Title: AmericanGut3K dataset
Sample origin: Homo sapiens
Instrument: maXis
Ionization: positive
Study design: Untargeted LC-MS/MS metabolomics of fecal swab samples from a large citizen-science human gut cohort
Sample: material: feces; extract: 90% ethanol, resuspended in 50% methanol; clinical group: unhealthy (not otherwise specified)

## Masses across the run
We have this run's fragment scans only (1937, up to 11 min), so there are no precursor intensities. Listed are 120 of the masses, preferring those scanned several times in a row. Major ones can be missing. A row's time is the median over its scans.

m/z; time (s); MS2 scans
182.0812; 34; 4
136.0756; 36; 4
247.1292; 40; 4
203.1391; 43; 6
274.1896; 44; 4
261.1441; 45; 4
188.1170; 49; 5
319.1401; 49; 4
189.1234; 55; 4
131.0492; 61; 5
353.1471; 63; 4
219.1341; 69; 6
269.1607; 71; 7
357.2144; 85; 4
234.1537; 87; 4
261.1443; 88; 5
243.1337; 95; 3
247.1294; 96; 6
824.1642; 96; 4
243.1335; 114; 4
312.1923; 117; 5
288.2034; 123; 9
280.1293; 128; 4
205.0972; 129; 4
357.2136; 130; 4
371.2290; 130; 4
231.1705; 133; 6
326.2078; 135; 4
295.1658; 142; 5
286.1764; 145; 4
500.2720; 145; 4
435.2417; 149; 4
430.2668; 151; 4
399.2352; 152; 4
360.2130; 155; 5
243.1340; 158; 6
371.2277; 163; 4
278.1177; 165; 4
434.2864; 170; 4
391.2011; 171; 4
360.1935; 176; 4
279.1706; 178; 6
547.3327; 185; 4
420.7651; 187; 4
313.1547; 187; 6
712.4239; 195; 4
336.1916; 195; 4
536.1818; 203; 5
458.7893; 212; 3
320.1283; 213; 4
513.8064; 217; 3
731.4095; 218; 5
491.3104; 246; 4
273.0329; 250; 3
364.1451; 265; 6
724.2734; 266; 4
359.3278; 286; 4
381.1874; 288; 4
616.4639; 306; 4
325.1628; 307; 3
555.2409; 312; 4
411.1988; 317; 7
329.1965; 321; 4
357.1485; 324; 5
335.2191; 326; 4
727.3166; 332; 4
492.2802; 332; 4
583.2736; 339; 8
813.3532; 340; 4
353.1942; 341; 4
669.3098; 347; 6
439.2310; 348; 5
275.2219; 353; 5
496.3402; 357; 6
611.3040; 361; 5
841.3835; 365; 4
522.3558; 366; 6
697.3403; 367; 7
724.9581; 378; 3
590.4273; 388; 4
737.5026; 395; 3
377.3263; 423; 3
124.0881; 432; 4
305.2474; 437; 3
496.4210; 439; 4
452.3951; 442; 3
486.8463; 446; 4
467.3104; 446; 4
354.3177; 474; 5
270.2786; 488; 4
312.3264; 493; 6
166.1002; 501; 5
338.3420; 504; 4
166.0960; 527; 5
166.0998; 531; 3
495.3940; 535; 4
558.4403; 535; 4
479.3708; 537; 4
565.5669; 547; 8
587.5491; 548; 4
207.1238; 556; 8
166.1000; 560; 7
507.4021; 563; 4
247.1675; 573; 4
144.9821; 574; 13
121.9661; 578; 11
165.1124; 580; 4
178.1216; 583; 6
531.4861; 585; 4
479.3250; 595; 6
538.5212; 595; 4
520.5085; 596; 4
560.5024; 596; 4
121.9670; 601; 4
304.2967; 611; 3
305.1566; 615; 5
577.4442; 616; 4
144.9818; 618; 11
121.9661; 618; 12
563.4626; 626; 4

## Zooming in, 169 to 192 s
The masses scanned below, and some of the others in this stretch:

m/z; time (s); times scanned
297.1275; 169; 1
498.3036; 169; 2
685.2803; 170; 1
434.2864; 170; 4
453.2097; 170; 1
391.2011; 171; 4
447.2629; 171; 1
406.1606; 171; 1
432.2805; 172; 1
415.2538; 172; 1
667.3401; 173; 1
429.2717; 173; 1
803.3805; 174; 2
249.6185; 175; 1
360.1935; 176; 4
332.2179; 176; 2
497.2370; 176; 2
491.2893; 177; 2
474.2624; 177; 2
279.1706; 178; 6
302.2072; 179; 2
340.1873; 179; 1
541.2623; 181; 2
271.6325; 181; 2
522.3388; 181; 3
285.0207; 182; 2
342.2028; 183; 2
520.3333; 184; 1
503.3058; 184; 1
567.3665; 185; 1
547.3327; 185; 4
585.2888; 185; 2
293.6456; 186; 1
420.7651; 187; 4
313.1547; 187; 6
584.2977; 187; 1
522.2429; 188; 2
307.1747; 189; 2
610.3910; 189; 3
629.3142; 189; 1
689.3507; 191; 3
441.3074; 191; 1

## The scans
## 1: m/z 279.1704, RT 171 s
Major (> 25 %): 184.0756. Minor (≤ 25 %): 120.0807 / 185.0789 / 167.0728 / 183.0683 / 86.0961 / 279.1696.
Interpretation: Ion C15H23N2O3+; neutral C15H22N2O3, RDBE 6; structure open.
Peak formulas, by exact mass:
  86.0961 = C5H12N+
  120.0807 = C8H10N+
  167.0728 = C12H9N+•
  183.0683 = C12H9NO+•
  184.0756 = C12H10NO+
  279.1696 = C15H23N2O3+ (precursor)

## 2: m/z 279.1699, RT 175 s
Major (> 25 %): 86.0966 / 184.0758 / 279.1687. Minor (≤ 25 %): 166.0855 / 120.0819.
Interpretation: Candidate ion formulas, none certain: C15H23N2O3+, score 0.90. Top candidate: [M+H]+ of C15H22N2O3. If C15H23N2O3+: assigned ions: 184.0758 C12H10NO+, 166.0855 C9H12NO2+, 120.0819 C8H10N+, 86.0966 C5H12N+. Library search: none.

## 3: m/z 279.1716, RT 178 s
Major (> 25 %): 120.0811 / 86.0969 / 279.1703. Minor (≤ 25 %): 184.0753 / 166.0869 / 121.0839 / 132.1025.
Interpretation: [M+H]+ of C15H22N2O3; a weak lead is H-Phe-Leu-OH, CC(C)CC(NC(=O)C(N)Cc1ccccc1)C(=O)O or something close to it. Estimated probability 0.54. Likely class: Carboxylic acids and derivatives.
Peak formulas, by exact mass:
  86.0969 = C5H12N+
  120.0811 = C8H10N+
  132.1025 = C6H14NO2+
  166.0869 = C9H12NO2+
  184.0753 = C12H10NO+
  279.1703 = C15H23N2O3+ (precursor)

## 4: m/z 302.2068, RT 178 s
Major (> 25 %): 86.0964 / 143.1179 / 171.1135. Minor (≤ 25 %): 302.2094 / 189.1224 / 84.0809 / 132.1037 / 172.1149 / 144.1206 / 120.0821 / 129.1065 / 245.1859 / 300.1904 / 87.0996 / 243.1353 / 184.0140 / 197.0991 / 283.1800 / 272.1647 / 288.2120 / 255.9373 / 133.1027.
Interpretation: C14H28N3O4+; most likely C14H27N3O4 as [M+H]+. No structure assigned. Estimated probability 0.93.
Peak formulas, by exact mass:
  84.0809 = C5H10N+
  86.0964 = C5H12N+
  143.1179 = C7H15N2O+
  171.1135 = C8H15N2O2+
  189.1224 = C8H17N2O3+
  243.1353 = C11H19N2O4+ (C3H9N lost)
  245.1859 = C12H25N2O3+ (C2H3NO lost)
  302.2094 = C14H28N3O4+ (precursor)

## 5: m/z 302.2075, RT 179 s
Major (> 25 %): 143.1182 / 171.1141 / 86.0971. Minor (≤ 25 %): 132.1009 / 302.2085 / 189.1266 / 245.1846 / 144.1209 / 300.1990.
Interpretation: C14H28N3O4+; most likely C14H27N3O4 as [M+H]+. No structure assigned. This scan alone may not settle the call. Estimated probability 0.93.
Peak formulas, by exact mass:
  86.0971 = C5H12N+
  143.1182 = C7H15N2O+
  245.1846 = C12H25N2O3+ (C2H3NO lost)
  302.2085 = C14H28N3O4+ (precursor)

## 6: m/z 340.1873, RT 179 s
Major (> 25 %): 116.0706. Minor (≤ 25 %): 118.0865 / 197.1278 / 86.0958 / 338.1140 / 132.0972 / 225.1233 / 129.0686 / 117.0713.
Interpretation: C16H26N3O5+; most likely C16H25N3O5 as [M+H]+. No structure assigned. Estimated probability 0.83.
Candidates for C16H25N3O5 [M+H]+, with the chance of each:
  CCC(C)C(NC(=O)C1CCC(=O)N1)C(=O)N1CCCC1C(=O)O, p=19%
  CC(C)CC(NC(=O)C1CCC(=O)N1)C(=O)N1CCCC1C(=O)O, p=15%
  C=CC(=O)NCC(=O)NC(C(=O)N1CCCC1C(=O)O)C(C)CC (in silico), p=4%
  CC=C(NC=O)C(=O)NC(CC(C)C)C(=O)N1CCCC1C(=O)O (in silico), p=3%
  other, p=59%
Peak formulas, by exact mass:
  86.0958 = C5H12N+
  116.0706 = C5H10NO2+
  118.0865 = C5H12NO2+
  197.1278 = C10H17N2O2+
  225.1233 = C11H17N2O3+

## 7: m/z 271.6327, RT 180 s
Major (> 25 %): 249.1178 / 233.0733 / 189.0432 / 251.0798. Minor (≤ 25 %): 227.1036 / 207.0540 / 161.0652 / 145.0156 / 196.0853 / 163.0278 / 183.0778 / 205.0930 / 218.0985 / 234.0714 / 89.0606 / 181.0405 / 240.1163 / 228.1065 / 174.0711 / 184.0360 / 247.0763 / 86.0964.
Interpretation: Formula: undetermined. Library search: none.

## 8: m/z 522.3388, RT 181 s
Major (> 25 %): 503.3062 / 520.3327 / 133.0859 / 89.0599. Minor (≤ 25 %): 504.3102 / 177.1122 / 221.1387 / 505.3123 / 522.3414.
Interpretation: Tentatively undecaethylene glycol, OCCOCCOCCOCCOCCOCCOCCOCCOCCOCCOCCO (C22H46O12, [M+NH4]+). The selected precursor is its M+2 isotope peak. Estimated probability 0.67.

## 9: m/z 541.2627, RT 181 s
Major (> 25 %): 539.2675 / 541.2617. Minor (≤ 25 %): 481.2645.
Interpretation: Best ion formula, uncertain: C22H46KO12+. This scan alone may not settle the call. Much of the strong signal is not assigned to this ion.

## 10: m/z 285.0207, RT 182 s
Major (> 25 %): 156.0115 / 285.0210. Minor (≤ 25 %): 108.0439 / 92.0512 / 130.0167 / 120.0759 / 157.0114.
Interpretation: Likely Sulfachloropyridazine, Nc1ccc(S(=O)(=O)Nc2ccc(Cl)nn2)cc1 (C10H9ClN4O2S, [M+H]+). Estimated probability 0.88. Likely class: Benzene and substituted derivatives.
Candidates for C10H9ClN4O2S [M+H]+, with the chance of each:
  Sulfachloropyridazine, Nc1ccc(S(=O)(=O)Nc2ccc(Cl)nn2)cc1, p=88%
  Sulfaclozine, Nc1ccc(S(=O)(=O)Nc2cncc(Cl)n2)cc1, p=4%
  other, p=8%
Peak formulas, by exact mass:
  108.0439 = C6H6NO+
  130.0167 = C4H5ClN3+
  156.0115 = C6H6NO2S+
  285.0210 = C10H10ClN4O2S+ (precursor)

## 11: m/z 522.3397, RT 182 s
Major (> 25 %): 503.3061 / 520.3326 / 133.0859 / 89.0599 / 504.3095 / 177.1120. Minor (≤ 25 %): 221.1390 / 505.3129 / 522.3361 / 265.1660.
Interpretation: Tentatively undecaethylene glycol, OCCOCCOCCOCCOCCOCCOCCOCCOCCOCCOCCO (C22H46O12, [M+NH4]+). The selected precursor is its M+2 isotope peak. Estimated probability 0.68.

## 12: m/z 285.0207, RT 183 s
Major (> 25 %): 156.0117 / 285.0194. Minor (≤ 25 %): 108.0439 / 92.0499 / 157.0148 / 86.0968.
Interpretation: Tentatively Sulfachloropyridazine, Nc1ccc(S(=O)(=O)Nc2ccc(Cl)nn2)cc1 (C10H9ClN4O2S, [M+H]+). Estimated probability 0.58. Likely class: Benzene and substituted derivatives. This scan alone may not settle the call.
Candidates for C10H9ClN4O2S [M+H]+, with the chance of each:
  Sulfachloropyridazine, Nc1ccc(S(=O)(=O)Nc2ccc(Cl)nn2)cc1, p=58%
  Sulfaclozine, Nc1ccc(S(=O)(=O)Nc2cncc(Cl)n2)cc1, p=23%
  other, p=19%
Peak formulas, by exact mass:
  92.0499 = C6H6N+
  108.0439 = C6H6NO+
  156.0117 = C6H6NO2S+
  285.0194 = C10H10ClN4O2S+ (precursor)

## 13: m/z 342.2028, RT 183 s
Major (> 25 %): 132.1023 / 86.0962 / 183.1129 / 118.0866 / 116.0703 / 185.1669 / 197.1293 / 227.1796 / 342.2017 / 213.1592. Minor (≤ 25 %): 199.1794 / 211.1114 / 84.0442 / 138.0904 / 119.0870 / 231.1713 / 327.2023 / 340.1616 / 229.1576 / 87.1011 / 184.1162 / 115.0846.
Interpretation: Composition C16H28N3O5+; not identified further. Estimated probability 0.91.
Peak formulas, by exact mass:
  84.0442 = C4H6NO+
  86.0962 = C5H12N+
  116.0703 = C5H10NO2+
  118.0866 = C5H12NO2+
  132.1023 = C6H14NO2+
  183.1129 = C9H15N2O2+
  197.1293 = C10H17N2O2+
  211.1114 = C15H15O+
  213.1592 = C11H21N2O2+
  231.1713 = C11H23N2O3+
  342.2017 = C16H28N3O5+ (precursor)

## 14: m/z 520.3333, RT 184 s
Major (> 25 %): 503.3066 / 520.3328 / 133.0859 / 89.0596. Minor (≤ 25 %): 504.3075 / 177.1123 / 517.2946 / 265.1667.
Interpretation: Likely undecaethylene glycol, OCCOCCOCCOCCOCCOCCOCCOCCOCCOCCOCCO (C22H46O12, [M+NH4]+). Estimated probability 0.83. Likely class: Organooxygen compounds.
Candidates for C22H46O12 [M+NH4]+, with the chance of each:
  undecaethylene glycol, OCCOCCOCCOCCOCCOCCOCCOCCOCCOCCOCCO, p=83%
  other, p=17%
Peak formulas, by exact mass:
  89.0596 = C4H9O2+
  133.0859 = C6H13O3+
  177.1123 = C8H17O4+
  503.3066 = C22H47O12+ (NH3 lost)
  520.3328 = C22H50NO12+ (precursor)

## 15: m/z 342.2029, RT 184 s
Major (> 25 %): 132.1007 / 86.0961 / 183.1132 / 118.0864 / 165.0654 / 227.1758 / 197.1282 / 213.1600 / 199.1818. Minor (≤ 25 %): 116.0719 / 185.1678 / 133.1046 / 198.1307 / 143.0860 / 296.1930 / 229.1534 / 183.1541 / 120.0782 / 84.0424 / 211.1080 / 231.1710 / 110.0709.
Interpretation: Composition C16H28N3O5+; not identified further. Estimated probability 0.91.
Peak formulas, by exact mass:
  86.0961 = C5H12N+
  110.0709 = C5H8N3+
  118.0864 = C5H12NO2+
  143.0860 = C11H11+
  165.0654 = C8H9N2O2+
  183.1132 = C9H15N2O2+
  197.1282 = C10H17N2O2+
  199.1818 = C11H23N2O+
  211.1080 = C10H15N2O3+
  213.1600 = C11H21N2O2+
  227.1758 = C12H23N2O2+
  229.1534 = C11H21N2O3+
  231.1710 = C11H23N2O3+

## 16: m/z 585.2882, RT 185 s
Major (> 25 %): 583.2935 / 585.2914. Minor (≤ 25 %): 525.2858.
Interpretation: Best ion formula, uncertain: C24H50KO13+. This ion alone may not settle the call. Much of the strong signal is not assigned to this ion.

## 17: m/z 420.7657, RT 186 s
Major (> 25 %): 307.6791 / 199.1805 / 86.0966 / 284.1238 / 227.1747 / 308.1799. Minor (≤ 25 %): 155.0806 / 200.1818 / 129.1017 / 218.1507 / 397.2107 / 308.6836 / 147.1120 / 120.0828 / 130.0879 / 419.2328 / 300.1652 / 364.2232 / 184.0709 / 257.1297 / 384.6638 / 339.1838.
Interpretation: Fragments with one fitting formula: 147.1120 C6H15N2O2+, 86.0966 C5H12N+. Formula: undetermined. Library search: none.

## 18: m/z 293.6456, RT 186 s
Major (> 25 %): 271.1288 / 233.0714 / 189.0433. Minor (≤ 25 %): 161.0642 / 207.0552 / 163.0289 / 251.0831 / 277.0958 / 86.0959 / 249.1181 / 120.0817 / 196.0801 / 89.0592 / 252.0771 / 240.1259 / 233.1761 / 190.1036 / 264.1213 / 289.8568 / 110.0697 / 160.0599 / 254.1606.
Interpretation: Fragments with one fitting formula: 89.0592 C4H9O2+, 86.0959 C5H12N+. Commonly read as 86.0959 (leucine or isoleucine immonium), though other structures fit. Formula: undetermined. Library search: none.

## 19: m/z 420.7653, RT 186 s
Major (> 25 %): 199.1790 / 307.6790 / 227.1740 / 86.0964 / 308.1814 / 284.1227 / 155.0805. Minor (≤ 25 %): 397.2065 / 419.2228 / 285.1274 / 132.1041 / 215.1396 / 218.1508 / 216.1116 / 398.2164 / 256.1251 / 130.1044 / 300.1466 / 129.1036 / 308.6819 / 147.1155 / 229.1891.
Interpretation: Fragments with one fitting formula: 86.0964 C5H12N+. Commonly read as 86.0964 (leucine or isoleucine immonium), though other structures fit. Formula: undetermined. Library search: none.

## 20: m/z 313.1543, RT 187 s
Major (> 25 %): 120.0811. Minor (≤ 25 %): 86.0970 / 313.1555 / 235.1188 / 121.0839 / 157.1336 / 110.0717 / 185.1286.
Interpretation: [M+H]+ of C18H20N2O3: Phe-Phe, NC(Cc1ccccc1)C(=O)NC(Cc1ccccc1)C(=O)O, or an isomer much like it. Estimated probability 0.90. Likely class: Carboxylic acids and derivatives.
Peak formulas, by exact mass:
  86.0970 = C5H12N+
  120.0811 = C8H10N+
  313.1555 = C18H21N2O3+ (precursor)

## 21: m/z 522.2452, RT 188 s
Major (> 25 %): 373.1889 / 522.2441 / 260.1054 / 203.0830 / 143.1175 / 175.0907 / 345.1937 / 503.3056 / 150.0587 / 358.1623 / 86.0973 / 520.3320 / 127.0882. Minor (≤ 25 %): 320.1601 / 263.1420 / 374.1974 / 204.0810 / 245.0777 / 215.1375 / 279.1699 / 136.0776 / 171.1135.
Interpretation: Fragments with one fitting formula: 86.0973 C5H12N+. Commonly read as 86.0973 (leucine or isoleucine immonium), though other structures fit. Formula: undetermined. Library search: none.

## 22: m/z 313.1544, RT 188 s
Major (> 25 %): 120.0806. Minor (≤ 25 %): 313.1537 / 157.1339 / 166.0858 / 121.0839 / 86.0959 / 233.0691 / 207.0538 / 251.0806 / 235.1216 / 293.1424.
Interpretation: [M+H]+ of C18H20N2O3; probably Phe-Phe, NC(Cc1ccccc1)C(=O)NC(Cc1ccccc1)C(=O)O or a near isomer. Estimated probability 0.90. Likely class: Carboxylic acids and derivatives.
Peak formulas, by exact mass:
  86.0959 = C5H12N+
  120.0806 = C8H10N+
  166.0858 = C9H12NO2+
  251.0806 = C15H11N2O2+
  313.1537 = C18H21N2O3+ (precursor)

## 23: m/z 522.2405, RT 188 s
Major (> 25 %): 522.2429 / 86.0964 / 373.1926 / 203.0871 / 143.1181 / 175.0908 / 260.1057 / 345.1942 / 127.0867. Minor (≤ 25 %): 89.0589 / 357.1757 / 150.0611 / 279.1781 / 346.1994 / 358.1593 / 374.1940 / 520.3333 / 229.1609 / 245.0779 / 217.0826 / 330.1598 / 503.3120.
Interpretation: Fragments with one fitting formula: 89.0589 C4H9O2+, 86.0964 C5H12N+. Commonly read as 89.0589 (polyethylene glycol unit), 86.0964 (leucine or isoleucine immonium), though other structures fit. Formula: undetermined. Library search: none.

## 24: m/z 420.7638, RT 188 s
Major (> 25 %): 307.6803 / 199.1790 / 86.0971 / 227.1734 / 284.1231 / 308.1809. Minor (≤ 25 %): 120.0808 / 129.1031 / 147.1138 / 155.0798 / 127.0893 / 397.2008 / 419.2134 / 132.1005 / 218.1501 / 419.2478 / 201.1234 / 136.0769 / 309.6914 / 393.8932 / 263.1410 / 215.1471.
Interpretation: Fragments with one fitting formula: 129.1031 C6H13N2O+, 120.0808 C8H10N+, 86.0971 C5H12N+. Commonly read as 120.0808 (phenylalanine immonium), 86.0971 (leucine or isoleucine immonium), though other structures fit. Formula: undetermined. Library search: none.

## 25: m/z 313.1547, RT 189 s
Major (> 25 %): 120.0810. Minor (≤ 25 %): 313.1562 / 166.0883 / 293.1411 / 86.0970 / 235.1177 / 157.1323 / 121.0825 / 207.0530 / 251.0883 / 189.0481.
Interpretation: [M+H]+ of C18H20N2O3: Phe-Phe, NC(Cc1ccccc1)C(=O)NC(Cc1ccccc1)C(=O)O, or an isomer much like it. Estimated probability 0.93. Likely class: Carboxylic acids and derivatives. This scan alone may not settle the call.
Peak formulas, by exact mass:
  86.0970 = C5H12N+
  120.0810 = C8H10N+
  313.1562 = C18H21N2O3+ (precursor)

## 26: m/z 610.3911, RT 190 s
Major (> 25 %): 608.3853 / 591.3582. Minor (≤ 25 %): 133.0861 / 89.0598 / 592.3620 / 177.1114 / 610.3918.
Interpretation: Likely HO-PEG13-OH, OCCOCCOCCOCCOCCOCCOCCOCCOCCOCCOCCOCCOCCO (C26H54O14, [M+NH4]+). The selected precursor is its M+2 isotope peak. Estimated probability 0.82.

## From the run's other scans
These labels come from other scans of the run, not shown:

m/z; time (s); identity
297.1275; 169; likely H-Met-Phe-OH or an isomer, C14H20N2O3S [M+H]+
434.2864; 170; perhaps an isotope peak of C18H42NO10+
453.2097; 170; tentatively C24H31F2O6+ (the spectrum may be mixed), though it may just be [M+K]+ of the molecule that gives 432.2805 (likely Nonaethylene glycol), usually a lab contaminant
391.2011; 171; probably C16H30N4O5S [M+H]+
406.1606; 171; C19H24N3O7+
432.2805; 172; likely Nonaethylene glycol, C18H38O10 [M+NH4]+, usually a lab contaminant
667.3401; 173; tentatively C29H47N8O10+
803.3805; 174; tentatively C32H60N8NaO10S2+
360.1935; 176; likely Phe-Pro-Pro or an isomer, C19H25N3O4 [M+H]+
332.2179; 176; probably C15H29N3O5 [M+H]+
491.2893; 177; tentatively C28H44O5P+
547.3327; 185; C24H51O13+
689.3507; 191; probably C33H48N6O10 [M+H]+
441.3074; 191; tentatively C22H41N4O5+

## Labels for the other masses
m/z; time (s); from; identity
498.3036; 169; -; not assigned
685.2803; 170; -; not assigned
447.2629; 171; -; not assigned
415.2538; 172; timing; probably [M+H]+ of the molecule that gives 432.2805 (likely Nonaethylene glycol), usually a lab contaminant
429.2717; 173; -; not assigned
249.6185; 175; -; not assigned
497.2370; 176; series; probably a PEG-type polymer or detergent, in a series 44.026 Da apart in neutral mass
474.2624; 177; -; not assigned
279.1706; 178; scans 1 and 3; tentatively H-Phe-Leu-OH or an isomer, C15H22N2O3 [M+H]+
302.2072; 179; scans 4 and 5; probably C14H27N3O4 [M+H]+
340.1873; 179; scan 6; probably C16H25N3O5 [M+H]+
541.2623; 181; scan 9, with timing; probably [M+K]+ of the molecule that gives 520.3333 (likely undecaethylene glycol), usually a lab contaminant
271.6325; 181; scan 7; not assigned
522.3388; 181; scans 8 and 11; perhaps an isotope peak of C22H50NO12+
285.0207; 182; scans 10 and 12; likely Sulfachloropyridazine, C10H9ClN4O2S [M+H]+, often an added standard
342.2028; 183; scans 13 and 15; C16H28N3O5+
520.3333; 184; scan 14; likely undecaethylene glycol, C22H46O12 [M+NH4]+, usually a lab contaminant
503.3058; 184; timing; probably [M+H]+ of the molecule that gives 520.3333 (likely undecaethylene glycol), usually a lab contaminant
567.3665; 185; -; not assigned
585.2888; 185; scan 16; tentatively C24H50KO13+ (the spectrum may be mixed), in a PEG-type series, so probably a contaminant
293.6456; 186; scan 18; not assigned
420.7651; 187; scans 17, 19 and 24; not assigned
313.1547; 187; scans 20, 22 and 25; Phe-Phe or an isomer, C18H20N2O3 [M+H]+
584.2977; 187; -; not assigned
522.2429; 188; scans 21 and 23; not assigned
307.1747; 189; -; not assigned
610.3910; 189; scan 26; perhaps an isotope peak of C26H58NO14+
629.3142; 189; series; probably a PEG-type polymer or detergent, in a series 44.026 Da apart in neutral mass

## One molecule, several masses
- At 172 s, 2 masses probably come from one molecule, likely Nonaethylene glycol (C18H38O10), usually a lab contaminant: 432.2805 [M+NH4]+ and 415.2538 [M+H]+.
- At 184 s, 3 masses probably come from one molecule, likely undecaethylene glycol (C22H46O12), usually a lab contaminant: 520.3333 [M+NH4]+, 503.3058 [M+H]+ and 541.2623 [M+K]+.